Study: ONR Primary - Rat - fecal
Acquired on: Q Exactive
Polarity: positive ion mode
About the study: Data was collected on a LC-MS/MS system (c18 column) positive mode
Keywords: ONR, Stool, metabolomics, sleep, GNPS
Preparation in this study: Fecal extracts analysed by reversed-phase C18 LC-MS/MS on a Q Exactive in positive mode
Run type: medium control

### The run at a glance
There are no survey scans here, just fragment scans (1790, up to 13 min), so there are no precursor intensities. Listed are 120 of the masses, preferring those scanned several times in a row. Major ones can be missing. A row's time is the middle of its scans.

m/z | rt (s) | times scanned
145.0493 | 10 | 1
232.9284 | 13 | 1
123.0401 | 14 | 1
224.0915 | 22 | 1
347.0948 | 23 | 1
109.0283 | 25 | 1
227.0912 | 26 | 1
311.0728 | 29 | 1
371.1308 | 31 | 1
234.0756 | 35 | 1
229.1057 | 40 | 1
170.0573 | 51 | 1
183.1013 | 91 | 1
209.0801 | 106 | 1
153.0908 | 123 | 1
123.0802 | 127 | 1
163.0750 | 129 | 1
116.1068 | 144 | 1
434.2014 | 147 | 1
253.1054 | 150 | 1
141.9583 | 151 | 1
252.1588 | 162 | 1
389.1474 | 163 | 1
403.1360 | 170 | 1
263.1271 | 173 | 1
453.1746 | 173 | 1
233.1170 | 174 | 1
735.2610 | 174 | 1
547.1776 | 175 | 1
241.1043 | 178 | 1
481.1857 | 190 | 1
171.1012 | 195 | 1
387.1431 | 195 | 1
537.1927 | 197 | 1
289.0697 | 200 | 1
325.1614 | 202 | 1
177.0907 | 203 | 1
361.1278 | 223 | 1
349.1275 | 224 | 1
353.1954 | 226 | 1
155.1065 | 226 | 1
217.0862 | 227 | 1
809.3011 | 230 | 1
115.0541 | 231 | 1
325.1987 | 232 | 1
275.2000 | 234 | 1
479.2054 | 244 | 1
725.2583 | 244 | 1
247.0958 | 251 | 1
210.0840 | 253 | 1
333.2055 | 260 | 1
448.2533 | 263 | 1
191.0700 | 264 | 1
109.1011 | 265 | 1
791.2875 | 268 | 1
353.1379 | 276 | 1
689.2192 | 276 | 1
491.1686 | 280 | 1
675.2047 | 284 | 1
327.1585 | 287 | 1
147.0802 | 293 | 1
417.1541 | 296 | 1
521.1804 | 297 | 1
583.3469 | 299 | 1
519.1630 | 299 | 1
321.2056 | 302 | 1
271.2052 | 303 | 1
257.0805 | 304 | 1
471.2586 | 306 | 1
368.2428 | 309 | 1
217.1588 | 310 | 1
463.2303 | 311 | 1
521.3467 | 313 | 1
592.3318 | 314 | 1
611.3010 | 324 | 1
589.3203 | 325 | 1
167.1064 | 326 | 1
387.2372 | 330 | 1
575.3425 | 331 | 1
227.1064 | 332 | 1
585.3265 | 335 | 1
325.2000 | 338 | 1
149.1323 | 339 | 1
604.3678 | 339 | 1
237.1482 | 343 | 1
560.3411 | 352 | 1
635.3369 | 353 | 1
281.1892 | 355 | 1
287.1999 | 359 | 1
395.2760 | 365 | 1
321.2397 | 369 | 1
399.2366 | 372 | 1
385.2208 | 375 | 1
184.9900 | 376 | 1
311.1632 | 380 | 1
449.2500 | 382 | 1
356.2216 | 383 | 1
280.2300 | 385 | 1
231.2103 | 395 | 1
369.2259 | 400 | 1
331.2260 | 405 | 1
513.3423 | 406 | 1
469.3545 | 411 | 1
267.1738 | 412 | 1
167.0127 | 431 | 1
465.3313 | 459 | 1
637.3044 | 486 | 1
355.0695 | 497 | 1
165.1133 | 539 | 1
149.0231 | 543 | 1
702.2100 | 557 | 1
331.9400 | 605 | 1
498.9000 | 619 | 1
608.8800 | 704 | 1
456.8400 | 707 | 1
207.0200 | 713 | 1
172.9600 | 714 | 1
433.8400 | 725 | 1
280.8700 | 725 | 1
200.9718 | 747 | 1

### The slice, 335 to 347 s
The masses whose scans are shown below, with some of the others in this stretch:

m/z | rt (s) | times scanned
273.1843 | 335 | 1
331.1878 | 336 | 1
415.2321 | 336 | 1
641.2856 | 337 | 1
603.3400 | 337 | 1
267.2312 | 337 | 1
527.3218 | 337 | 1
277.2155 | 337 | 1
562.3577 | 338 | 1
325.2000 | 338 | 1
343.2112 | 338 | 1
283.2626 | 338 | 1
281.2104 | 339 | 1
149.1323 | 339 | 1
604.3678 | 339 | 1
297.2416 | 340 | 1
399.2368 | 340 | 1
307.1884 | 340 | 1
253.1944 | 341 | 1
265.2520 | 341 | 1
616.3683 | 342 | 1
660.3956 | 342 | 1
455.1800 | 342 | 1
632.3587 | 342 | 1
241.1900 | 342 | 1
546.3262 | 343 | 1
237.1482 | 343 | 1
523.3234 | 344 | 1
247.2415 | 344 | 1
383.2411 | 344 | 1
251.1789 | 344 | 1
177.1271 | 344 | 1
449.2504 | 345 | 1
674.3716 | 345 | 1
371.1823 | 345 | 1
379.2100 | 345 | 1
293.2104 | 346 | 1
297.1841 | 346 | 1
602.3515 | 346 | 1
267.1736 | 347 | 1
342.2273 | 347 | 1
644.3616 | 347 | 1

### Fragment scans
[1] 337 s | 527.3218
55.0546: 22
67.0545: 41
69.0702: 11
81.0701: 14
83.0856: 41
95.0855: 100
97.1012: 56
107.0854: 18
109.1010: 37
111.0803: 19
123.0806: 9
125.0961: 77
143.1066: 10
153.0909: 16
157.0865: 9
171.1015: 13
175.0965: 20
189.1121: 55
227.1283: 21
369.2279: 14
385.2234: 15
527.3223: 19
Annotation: Low-mass fragments fit 171.1015 C9H15O3+, 143.1066 C8H15O2+, 125.0961 C8H13O+, 123.0806 C8H11O+, 111.0803 C7H11O+, 109.1010 C8H13+, 107.0854 C8H11+, 97.1012 C7H13+, 95.0855 C7H11+, 83.0856 C6H11+, 81.0701 C6H9+, 69.0702 C5H9+, 67.0545 C5H7+, 55.0546 C4H7+. Tentative formulas, best first: C28H47O9+, score 0.30; C29H43N4O5+, score 0.11.

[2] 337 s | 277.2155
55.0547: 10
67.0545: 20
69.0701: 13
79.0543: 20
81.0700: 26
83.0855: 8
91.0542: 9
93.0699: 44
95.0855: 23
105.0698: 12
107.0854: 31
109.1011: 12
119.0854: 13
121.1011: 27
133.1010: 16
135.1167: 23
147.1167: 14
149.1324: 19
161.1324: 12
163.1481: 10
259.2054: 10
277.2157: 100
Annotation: Ion formula C18H29O2+; adduct and structure open.
Peak formulas, by exact mass: 55.0547 C4H7+; 67.0545 C5H7+; 69.0701 C5H9+; 79.0543 C6H7+ (loss of C12H22O2); 81.0700 C6H9+ (loss of C12H20O2); 83.0855 C6H11+ (loss of C12H18O2); 91.0542 C7H7+ (loss of C11H22O2); 93.0699 C7H9+ (loss of C11H20O2); 95.0855 C7H11+ (loss of C11H18O2); 105.0698 C8H9+ (loss of C10H20O2); 107.0854 C8H11+ (loss of C10H18O2); 109.1011 C8H13+ (loss of C10H16O2); 119.0854 C9H11+ (loss of C9H18O2); 121.1011 C9H13+ (loss of C9H16O2); 133.1010 C10H13+ (loss of C8H16O2); 135.1167 C10H15+ (loss of C8H14O2); 147.1167 C11H15+ (loss of C7H14O2); 149.1324 C11H17+ (loss of C7H12O2); 161.1324 C12H17+ (loss of C6H12O2); 163.1481 C12H19+ (loss of C6H10O2); 259.2054 C18H27O+ (loss of H2O); 277.2157 C18H29O2+ precursor

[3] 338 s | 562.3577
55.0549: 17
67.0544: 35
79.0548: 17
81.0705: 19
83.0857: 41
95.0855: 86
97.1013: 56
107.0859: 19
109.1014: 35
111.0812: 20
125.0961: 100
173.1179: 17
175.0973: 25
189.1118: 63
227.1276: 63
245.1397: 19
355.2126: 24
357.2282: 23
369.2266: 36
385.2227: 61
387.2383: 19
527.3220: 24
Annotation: Tentative composition C28H52NO10+.
Peak formulas, by exact mass: 55.0549 C4H7+; 67.0544 C5H7+; 79.0548 C6H7+; 81.0705 C6H9+; 83.0857 C6H11+; 95.0855 C7H11+; 97.1013 C7H13+; 107.0859 C8H11+; 109.1014 C8H13+; 111.0812 C7H11O+; 125.0961 C8H13O+; 173.1179 C9H17O3+; 175.0973 C8H15O4+; 189.1118 C9H17O4+; 227.1276 C12H19O4+; 355.2126 C19H31O6+; 357.2282 C19H33O6+; 369.2266 C20H33O6+ (loss of C8H19NO4); 385.2227 C20H33O7+ (loss of C8H19NO3); 387.2383 C20H35O7+ (loss of C8H17NO3); 527.3220 C28H47O9+ (loss of H2O + NH3)

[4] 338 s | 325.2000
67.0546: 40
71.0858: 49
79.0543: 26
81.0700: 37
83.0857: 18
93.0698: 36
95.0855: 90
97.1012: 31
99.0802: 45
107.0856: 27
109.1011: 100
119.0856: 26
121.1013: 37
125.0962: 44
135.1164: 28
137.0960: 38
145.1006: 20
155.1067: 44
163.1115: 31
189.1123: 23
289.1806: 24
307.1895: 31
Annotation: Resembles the [M+H-H2O]+ spectrum of FA 18:3;O2 (m/z 293.2111); the precursor differs by +O2. That gives C18H29O5+. The scaffold is a hypothesis.
Peak formulas, by exact mass: 67.0546 C5H7+; 79.0543 C6H7+; 81.0700 C6H9+; 83.0857 C6H11+; 93.0698 C7H9+; 95.0855 C7H11+; 97.1012 C7H13+; 107.0856 C8H11+; 109.1011 C8H13+; 119.0856 C9H11+; 121.1013 C9H13+; 125.0962 C8H13O+; 135.1164 C10H15+ (loss of C8H14O5); 137.0960 C9H13O+ (loss of C9H16O4); 145.1006 C11H13+ (loss of C7H16O5); 155.1067 C9H15O2+ (loss of C9H14O3); 163.1115 C11H15O+ (loss of C7H14O4); 307.1895 C18H27O4+ (loss of H2O)

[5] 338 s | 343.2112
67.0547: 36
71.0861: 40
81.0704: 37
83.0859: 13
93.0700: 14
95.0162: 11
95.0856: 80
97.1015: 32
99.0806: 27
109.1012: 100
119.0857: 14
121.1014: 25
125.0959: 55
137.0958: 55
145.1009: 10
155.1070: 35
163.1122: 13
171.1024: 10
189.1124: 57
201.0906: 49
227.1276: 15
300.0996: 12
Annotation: Ion C18H31O6+, likely [M+H]+ of C18H30O6; structure open.
Peak formulas, by exact mass: 67.0547 C5H7+; 71.0861 C5H11+; 81.0704 C6H9+; 83.0859 C6H11+; 93.0700 C7H9+; 95.0856 C7H11+; 97.1015 C7H13+; 99.0806 C6H11O+; 109.1012 C8H13+; 119.0857 C9H11+; 121.1014 C9H13+; 125.0959 C8H13O+; 137.0958 C9H13O+; 145.1009 C11H13+; 155.1070 C9H15O2+ (loss of C9H16O4); 163.1122 C11H15O+ (loss of C7H16O5); 171.1024 C9H15O3+ (loss of C9H16O3); 189.1124 C9H17O4+ (loss of C9H14O2); 227.1276 C12H19O4+ (loss of C6H12O2)

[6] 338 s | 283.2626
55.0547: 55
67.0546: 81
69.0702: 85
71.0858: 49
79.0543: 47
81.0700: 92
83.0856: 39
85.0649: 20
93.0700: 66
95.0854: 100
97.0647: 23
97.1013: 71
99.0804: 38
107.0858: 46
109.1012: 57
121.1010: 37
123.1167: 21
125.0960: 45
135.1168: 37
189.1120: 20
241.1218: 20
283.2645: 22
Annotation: Ion C18H35O2+, likely [M+H]+ of C18H34O2; structure open.
Peak formulas, by exact mass: 55.0547 C4H7+; 67.0546 C5H7+; 69.0702 C5H9+; 71.0858 C5H11+; 79.0543 C6H7+; 81.0700 C6H9+; 83.0856 C6H11+; 85.0649 C5H9O+ (loss of C13H26O); 93.0700 C7H9+; 95.0854 C7H11+ (loss of C11H24O2); 97.0647 C6H9O+ (loss of C12H26O); 97.1013 C7H13+ (loss of C11H22O2); 99.0804 C6H11O+ (loss of C12H24O); 107.0858 C8H11+; 109.1012 C8H13+ (loss of C10H22O2); 121.1010 C9H13+; 123.1167 C9H15+ (loss of C9H20O2); 125.0960 C8H13O+ (loss of C10H22O); 135.1168 C10H15+; 283.2645 C18H35O2+ precursor

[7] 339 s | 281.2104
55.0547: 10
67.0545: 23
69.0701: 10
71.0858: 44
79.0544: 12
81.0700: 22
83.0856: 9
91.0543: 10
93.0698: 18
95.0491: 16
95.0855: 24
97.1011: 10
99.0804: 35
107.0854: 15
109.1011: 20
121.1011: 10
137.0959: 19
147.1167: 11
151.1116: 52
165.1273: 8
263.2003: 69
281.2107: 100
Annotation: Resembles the [M+H-H2O]+ spectrum of FA 18:3;O2 (m/z 293.2111); the precursor differs by -C. Ion formula C17H29O3+. The formula is firmer than the structure.
Peak formulas, by exact mass: 55.0547 C4H7+; 67.0545 C5H7+; 69.0701 C5H9+; 71.0858 C5H11+; 79.0544 C6H7+; 81.0700 C6H9+; 83.0856 C6H11+ (loss of C11H18O3); 91.0543 C7H7+ (loss of C10H22O3); 93.0698 C7H9+ (loss of C10H20O3); 95.0491 C6H7O+ (loss of C11H22O2); 95.0855 C7H11+ (loss of C10H18O3); 97.1011 C7H13+ (loss of C10H16O3); 99.0804 C6H11O+ (loss of C11H18O2); 107.0854 C8H11+ (loss of C9H18O3); 109.1011 C8H13+ (loss of C9H16O3); 121.1011 C9H13+ (loss of C8H16O3); 137.0959 C9H13O+ (loss of C8H16O2); 147.1167 C11H15+ (loss of C6H14O3); 151.1116 C10H15O+ (loss of C7H14O2); 165.1273 C11H17O+ (loss of C6H12O2); 263.2003 C17H27O2+ (loss of H2O); 281.2107 C17H29O3+ precursor

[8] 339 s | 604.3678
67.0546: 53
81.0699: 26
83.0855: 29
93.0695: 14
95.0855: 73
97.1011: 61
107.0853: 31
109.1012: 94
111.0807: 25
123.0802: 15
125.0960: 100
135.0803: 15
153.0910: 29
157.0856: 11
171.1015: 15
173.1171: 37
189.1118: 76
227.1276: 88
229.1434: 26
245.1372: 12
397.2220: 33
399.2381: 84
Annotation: Tentative composition C30H54NO11+.
Peak formulas, by exact mass: 67.0546 C5H7+; 81.0699 C6H9+; 83.0855 C6H11+; 93.0695 C7H9+; 95.0855 C7H11+; 97.1011 C7H13+; 107.0853 C8H11+; 109.1012 C8H13+; 111.0807 C7H11O+; 123.0802 C8H11O+; 125.0960 C8H13O+; 135.0803 C9H11O+; 153.0910 C9H13O2+; 157.0856 C8H13O3+; 171.1015 C9H15O3+; 173.1171 C9H17O3+; 189.1118 C9H17O4+; 227.1276 C12H19O4+; 229.1434 C12H21O4+; 397.2220 C21H33O7+; 399.2381 C21H35O7+

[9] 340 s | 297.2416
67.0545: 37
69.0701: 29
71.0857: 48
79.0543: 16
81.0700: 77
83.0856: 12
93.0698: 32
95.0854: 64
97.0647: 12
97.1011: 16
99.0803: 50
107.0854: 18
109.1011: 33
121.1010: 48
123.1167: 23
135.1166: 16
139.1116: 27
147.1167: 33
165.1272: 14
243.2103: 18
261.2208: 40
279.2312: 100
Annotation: Ion formula C18H33O3+; adduct and structure open.
Peak formulas, by exact mass: 67.0545 C5H7+; 69.0701 C5H9+; 71.0857 C5H11+; 79.0543 C6H7+; 81.0700 C6H9+; 83.0856 C6H11+; 93.0698 C7H9+; 95.0854 C7H11+; 97.0647 C6H9O+; 97.1011 C7H13+; 99.0803 C6H11O+ (loss of C12H22O2); 107.0854 C8H11+ (loss of C10H22O3); 109.1011 C8H13+ (loss of C10H20O3); 121.1010 C9H13+ (loss of C9H20O3); 123.1167 C9H15+ (loss of C9H18O3); 135.1166 C10H15+ (loss of C8H18O3); 139.1116 C9H15O+ (loss of C9H18O2); 147.1167 C11H15+; 165.1272 C11H17O+ (loss of C7H16O2); 243.2103 C18H27+ (loss of 3 H2O); 261.2208 C18H29O+ (loss of 2 H2O); 279.2312 C18H31O2+ (loss of H2O)

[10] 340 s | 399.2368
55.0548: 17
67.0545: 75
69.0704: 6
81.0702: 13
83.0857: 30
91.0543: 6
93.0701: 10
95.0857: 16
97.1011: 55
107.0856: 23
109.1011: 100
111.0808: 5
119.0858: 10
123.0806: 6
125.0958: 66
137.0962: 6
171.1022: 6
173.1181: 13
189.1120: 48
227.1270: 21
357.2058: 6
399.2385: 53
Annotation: Ion C21H35O7+, likely [M+H]+ of C21H34O7; structure open.
Peak formulas, by exact mass: 55.0548 C4H7+; 67.0545 C5H7+; 69.0704 C5H9+; 81.0702 C6H9+; 83.0857 C6H11+; 91.0543 C7H7+; 93.0701 C7H9+; 95.0857 C7H11+; 97.1011 C7H13+; 107.0856 C8H11+; 109.1011 C8H13+; 111.0808 C7H11O+; 119.0858 C9H11+; 123.0806 C8H11O+; 125.0958 C8H13O+; 137.0962 C9H13O+; 171.1022 C9H15O3+; 173.1181 C9H17O3+; 189.1120 C9H17O4+; 227.1270 C12H19O4+ (loss of C9H16O3); 399.2385 C21H35O7+ precursor

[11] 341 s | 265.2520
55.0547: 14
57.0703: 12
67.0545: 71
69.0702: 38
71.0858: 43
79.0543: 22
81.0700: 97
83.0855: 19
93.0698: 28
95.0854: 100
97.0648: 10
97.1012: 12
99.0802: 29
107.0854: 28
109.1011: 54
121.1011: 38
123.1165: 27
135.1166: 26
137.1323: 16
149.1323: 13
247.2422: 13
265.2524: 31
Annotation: Appears at about the same time as scan 6, and the two masses fit one molecule, C18H34O2, as [M+H]+ there and [M+H-H2O]+ here. That would make the ion C18H33O+.
Peak formulas, by exact mass: 55.0547 C4H7+; 57.0703 C4H9+; 67.0545 C5H7+ (loss of C13H26O); 69.0702 C5H9+ (loss of C13H24O); 71.0858 C5H11+ (loss of C13H22O); 79.0543 C6H7+ (loss of C12H26O); 81.0700 C6H9+ (loss of C12H24O); 83.0855 C6H11+ (loss of C12H22O); 93.0698 C7H9+ (loss of C11H24O); 95.0854 C7H11+ (loss of C11H22O); 97.0648 C6H9O+ (loss of C12H24); 97.1012 C7H13+ (loss of C11H20O); 99.0802 C6H11O+ (loss of C12H22); 107.0854 C8H11+ (loss of C10H22O); 109.1011 C8H13+ (loss of C10H20O); 121.1011 C9H13+ (loss of C9H20O); 123.1165 C9H15+ (loss of C9H18O); 135.1166 C10H15+ (loss of C8H18O); 137.1323 C10H17+ (loss of C8H16O); 149.1323 C11H17+ (loss of C7H16O); 247.2422 C18H31+ (loss of H2O); 265.2524 C18H33O+ precursor

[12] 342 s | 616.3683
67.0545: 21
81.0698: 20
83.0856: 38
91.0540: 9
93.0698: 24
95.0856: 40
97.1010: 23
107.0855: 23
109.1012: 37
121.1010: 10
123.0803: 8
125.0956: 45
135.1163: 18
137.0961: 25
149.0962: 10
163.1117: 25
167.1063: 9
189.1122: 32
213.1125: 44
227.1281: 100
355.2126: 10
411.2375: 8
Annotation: Tentative composition C31H54NO11+.
Peak formulas, by exact mass: 67.0545 C5H7+; 81.0698 C6H9+; 83.0856 C6H11+; 91.0540 C7H7+; 93.0698 C7H9+; 95.0856 C7H11+; 97.1010 C7H13+; 107.0855 C8H11+; 109.1012 C8H13+; 121.1010 C9H13+; 123.0803 C8H11O+; 125.0956 C8H13O+; 135.1163 C10H15+; 137.0961 C9H13O+; 149.0962 C10H13O+; 163.1117 C11H15O+; 167.1063 C10H15O2+; 189.1122 C9H17O4+; 213.1125 C11H17O4+; 227.1281 C12H19O4+; 355.2126 C19H31O6+; 411.2375 C22H35O7+

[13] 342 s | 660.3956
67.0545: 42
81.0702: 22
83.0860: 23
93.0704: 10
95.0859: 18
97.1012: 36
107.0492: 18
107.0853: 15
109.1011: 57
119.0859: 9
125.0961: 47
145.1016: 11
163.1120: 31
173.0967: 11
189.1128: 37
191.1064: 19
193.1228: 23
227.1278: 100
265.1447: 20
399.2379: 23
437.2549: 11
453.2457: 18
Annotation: Ion C33H58NO12+, likely [M+NH4]+ of C33H54O12; structure open.
Peak formulas, by exact mass: 67.0545 C5H7+; 81.0702 C6H9+; 83.0860 C6H11+; 93.0704 C7H9+; 95.0859 C7H11+; 97.1012 C7H13+; 107.0492 C7H7O+; 107.0853 C8H11+; 109.1011 C8H13+; 119.0859 C9H11+; 125.0961 C8H13O+; 145.1016 C11H13+; 163.1120 C11H15O+; 173.0967 C12H13O+; 189.1128 C9H17O4+; 191.1064 C12H15O2+; 193.1228 C12H17O2+; 227.1278 C12H19O4+; 399.2379 C21H35O7+

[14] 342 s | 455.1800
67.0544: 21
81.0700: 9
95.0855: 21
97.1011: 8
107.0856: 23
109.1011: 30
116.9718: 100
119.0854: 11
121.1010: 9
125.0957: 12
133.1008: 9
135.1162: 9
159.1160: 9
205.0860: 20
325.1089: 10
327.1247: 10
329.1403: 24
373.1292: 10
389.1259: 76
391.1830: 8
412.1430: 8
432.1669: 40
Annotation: Low-mass fragments fit 135.1162 C10H15+, 133.1008 C10H13+, 125.0957 C8H13O+, 121.1010 C9H13+, 119.0854 C9H11+, 109.1011 C8H13+, 107.0856 C8H11+, 97.1011 C7H13+, 95.0855 C7H11+, 81.0700 C6H9+, 67.0544 C5H7+.

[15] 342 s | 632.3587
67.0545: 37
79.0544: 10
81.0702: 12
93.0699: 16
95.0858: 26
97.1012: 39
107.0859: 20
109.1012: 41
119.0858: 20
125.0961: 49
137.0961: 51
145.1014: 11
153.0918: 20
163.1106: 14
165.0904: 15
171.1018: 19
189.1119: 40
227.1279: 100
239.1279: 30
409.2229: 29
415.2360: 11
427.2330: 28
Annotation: Low-mass fragments fit 171.1018 C9H15O3+, 145.1014 C11H13+, 137.0961 C9H13O+, 125.0961 C8H13O+, 119.0858 C9H11+, 109.1012 C8H13+, 107.0859 C8H11+, 97.1012 C7H13+, 95.0858 C7H11+, 93.0699 C7H9+, 81.0702 C6H9+, 79.0544 C6H7+, 67.0545 C5H7+.

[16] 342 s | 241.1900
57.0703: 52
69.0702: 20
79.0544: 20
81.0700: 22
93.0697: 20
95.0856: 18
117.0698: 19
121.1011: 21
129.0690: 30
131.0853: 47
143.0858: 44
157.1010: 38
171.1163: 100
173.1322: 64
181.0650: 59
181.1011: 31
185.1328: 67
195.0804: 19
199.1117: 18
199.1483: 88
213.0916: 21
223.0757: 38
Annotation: Low-mass fragments fit 121.1011 C9H13+, 95.0856 C7H11+, 93.0697 C7H9+, 81.0700 C6H9+, 79.0544 C6H7+, 69.0702 C5H9+, 57.0703 C4H9+.

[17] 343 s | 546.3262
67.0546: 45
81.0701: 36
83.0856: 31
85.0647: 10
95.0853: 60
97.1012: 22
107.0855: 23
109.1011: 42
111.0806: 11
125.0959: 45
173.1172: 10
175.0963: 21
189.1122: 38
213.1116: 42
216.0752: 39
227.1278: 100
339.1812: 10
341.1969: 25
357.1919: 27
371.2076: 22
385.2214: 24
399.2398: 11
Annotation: Tentative composition C27H48NO10+.
Peak formulas, by exact mass: 67.0546 C5H7+; 81.0701 C6H9+; 83.0856 C6H11+; 85.0647 C5H9O+; 95.0853 C7H11+; 97.1012 C7H13+; 107.0855 C8H11+; 109.1011 C8H13+; 111.0806 C7H11O+; 125.0959 C8H13O+; 173.1172 C9H17O3+; 175.0963 C8H15O4+; 189.1122 C9H17O4+; 213.1116 C11H17O4+; 227.1278 C12H19O4+; 339.1812 C18H27O6+; 341.1969 C18H29O6+; 357.1919 C18H29O7+ (loss of C9H19NO3); 371.2076 C19H31O7+ (loss of C8H17NO3); 385.2214 C20H33O7+ (loss of C7H15NO3); 399.2398 C24H33NO4+•

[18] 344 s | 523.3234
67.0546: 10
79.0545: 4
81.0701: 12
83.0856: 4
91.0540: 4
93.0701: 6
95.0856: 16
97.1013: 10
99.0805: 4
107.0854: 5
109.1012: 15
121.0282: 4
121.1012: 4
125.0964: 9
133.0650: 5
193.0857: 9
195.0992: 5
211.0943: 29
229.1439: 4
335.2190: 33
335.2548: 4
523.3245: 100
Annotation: Ion C27H48NaO8+, likely [M+Na]+ of C27H48O8; structure open.
Peak formulas, by exact mass: 67.0546 C5H7+; 79.0545 C6H7+; 81.0701 C6H9+; 83.0856 C6H11+; 91.0540 C7H7+; 93.0701 C7H9+; 95.0856 C7H11+; 97.1013 C7H13+; 99.0805 C6H11O+; 107.0854 C8H11+; 109.1012 C8H13+; 121.0282 C7H5O2+; 121.1012 C9H13+; 125.0964 C8H13O+; 133.0650 C9H9O+; 193.0857 C11H13O3+; 195.0992 C9H16NaO3+; 211.0943 C9H16NaO4+; 229.1439 C12H21O4+; 335.2190 C18H32NaO4+ (loss of C9H16O4); 335.2548 C19H36NaO3+ (loss of C8H12O5); 523.3245 C27H48NaO8+ precursor

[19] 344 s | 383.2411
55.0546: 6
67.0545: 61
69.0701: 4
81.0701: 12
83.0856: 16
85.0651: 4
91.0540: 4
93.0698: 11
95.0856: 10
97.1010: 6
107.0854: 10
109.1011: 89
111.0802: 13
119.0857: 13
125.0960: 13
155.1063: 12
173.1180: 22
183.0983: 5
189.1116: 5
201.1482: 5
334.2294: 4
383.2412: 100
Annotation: Low-mass fragments fit 155.1063 C9H15O2+, 125.0960 C8H13O+, 119.0857 C9H11+, 111.0802 C7H11O+, 109.1011 C8H13+, 107.0854 C8H11+, 97.1010 C7H13+, 95.0856 C7H11+, 93.0698 C7H9+, 83.0856 C6H11+, 81.0701 C6H9+, 67.0545 C5H7+, 55.0546 C4H7+. Tentative formulas, best first: C21H35O6+, score 0.29.

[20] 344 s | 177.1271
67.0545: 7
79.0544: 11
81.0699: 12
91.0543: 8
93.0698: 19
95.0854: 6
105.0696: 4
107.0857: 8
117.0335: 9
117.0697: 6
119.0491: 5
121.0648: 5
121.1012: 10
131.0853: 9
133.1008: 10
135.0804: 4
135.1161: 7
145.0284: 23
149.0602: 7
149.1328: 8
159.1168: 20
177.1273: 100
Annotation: Ion formula C12H17O+; adduct and structure open.
Peak formulas, by exact mass: 67.0545 C5H7+ (loss of C7H10O); 79.0544 C6H7+ (loss of C6H10O); 81.0699 C6H9+ (loss of C6H8O); 91.0543 C7H7+ (loss of C5H10O); 93.0698 C7H9+ (loss of C5H8O); 95.0854 C7H11+ (loss of C5H6O); 105.0696 C8H9+ (loss of C4H8O); 107.0857 C8H11+ (loss of C4H6O); 117.0697 C9H9+ (loss of C3H8O); 119.0491 C8H7O+ (loss of C4H10); 121.0648 C8H9O+ (loss of C4H8); 121.1012 C9H13+ (loss of C3H4O); 131.0853 C10H11+ (loss of C2H6O); 133.1008 C10H13+ (loss of C2H4O); 135.0804 C9H11O+ (loss of C3H6); 135.1161 C10H15+ (loss of C2H2O); 149.1328 C11H17+ (loss of CO); 159.1168 C12H15+ (loss of H2O); 177.1273 C12H17O+ precursor

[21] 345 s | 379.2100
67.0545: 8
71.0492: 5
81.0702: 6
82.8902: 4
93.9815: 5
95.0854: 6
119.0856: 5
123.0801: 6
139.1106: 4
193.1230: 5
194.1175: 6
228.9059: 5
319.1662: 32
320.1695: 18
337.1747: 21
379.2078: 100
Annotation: Low-mass fragments fit 123.0801 C8H11O+, 119.0856 C9H11+, 95.0854 C7H11+, 81.0702 C6H9+, 71.0492 C4H7O+, 67.0545 C5H7+.

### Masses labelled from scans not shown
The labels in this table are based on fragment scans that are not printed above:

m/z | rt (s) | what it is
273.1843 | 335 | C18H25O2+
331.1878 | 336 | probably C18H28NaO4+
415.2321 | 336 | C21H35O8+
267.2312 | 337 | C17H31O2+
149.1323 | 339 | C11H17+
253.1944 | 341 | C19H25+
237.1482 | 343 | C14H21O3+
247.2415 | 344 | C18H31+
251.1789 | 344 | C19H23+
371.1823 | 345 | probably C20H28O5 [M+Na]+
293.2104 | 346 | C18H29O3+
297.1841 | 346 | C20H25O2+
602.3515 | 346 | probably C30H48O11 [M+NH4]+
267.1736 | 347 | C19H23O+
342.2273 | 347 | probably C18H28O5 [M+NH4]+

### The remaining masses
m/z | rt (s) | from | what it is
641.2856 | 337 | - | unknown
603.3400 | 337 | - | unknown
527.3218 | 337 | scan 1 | unknown
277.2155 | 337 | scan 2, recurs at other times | C18H29O2+ (perhaps background, or a peak's tail)
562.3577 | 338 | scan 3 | tentatively C28H52NO10+
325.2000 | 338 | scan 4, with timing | probably [M+H-H2O]+ of the molecule that gives 343.2112 (C18H30O6)
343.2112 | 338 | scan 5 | probably C18H30O6 [M+H]+
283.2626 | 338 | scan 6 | probably C18H34O2 [M+H]+
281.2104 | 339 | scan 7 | C17H29O3+
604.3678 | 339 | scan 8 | tentatively C30H54NO11+
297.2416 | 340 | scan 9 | C18H33O3+
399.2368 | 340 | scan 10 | probably C21H34O7 [M+H]+
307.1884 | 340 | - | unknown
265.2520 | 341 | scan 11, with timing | probably [M+H-H2O]+ of the molecule that gives 283.2626 (C18H34O2)
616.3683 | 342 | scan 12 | tentatively C31H54NO11+
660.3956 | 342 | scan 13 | probably C33H54O12 [M+NH4]+
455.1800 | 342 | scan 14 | unknown
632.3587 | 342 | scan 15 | unknown
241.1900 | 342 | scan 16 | unknown
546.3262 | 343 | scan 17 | tentatively C27H48NO10+
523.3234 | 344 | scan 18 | probably C27H48O8 [M+Na]+
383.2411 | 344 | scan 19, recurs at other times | unknown (perhaps background, or a peak's tail)
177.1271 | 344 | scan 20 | C12H17O+
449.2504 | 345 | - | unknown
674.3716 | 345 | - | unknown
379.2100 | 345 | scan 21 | unknown
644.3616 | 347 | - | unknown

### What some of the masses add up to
- At 338 s, 2 masses probably come from one molecule, C18H30O6: 343.2112 [M+H]+ and 325.2000 [M+H-H2O]+.
- At 338 s, 2 masses probably come from one molecule, C18H34O2: 283.2626 [M+H]+ and 265.2520 [M+H-H2O]+.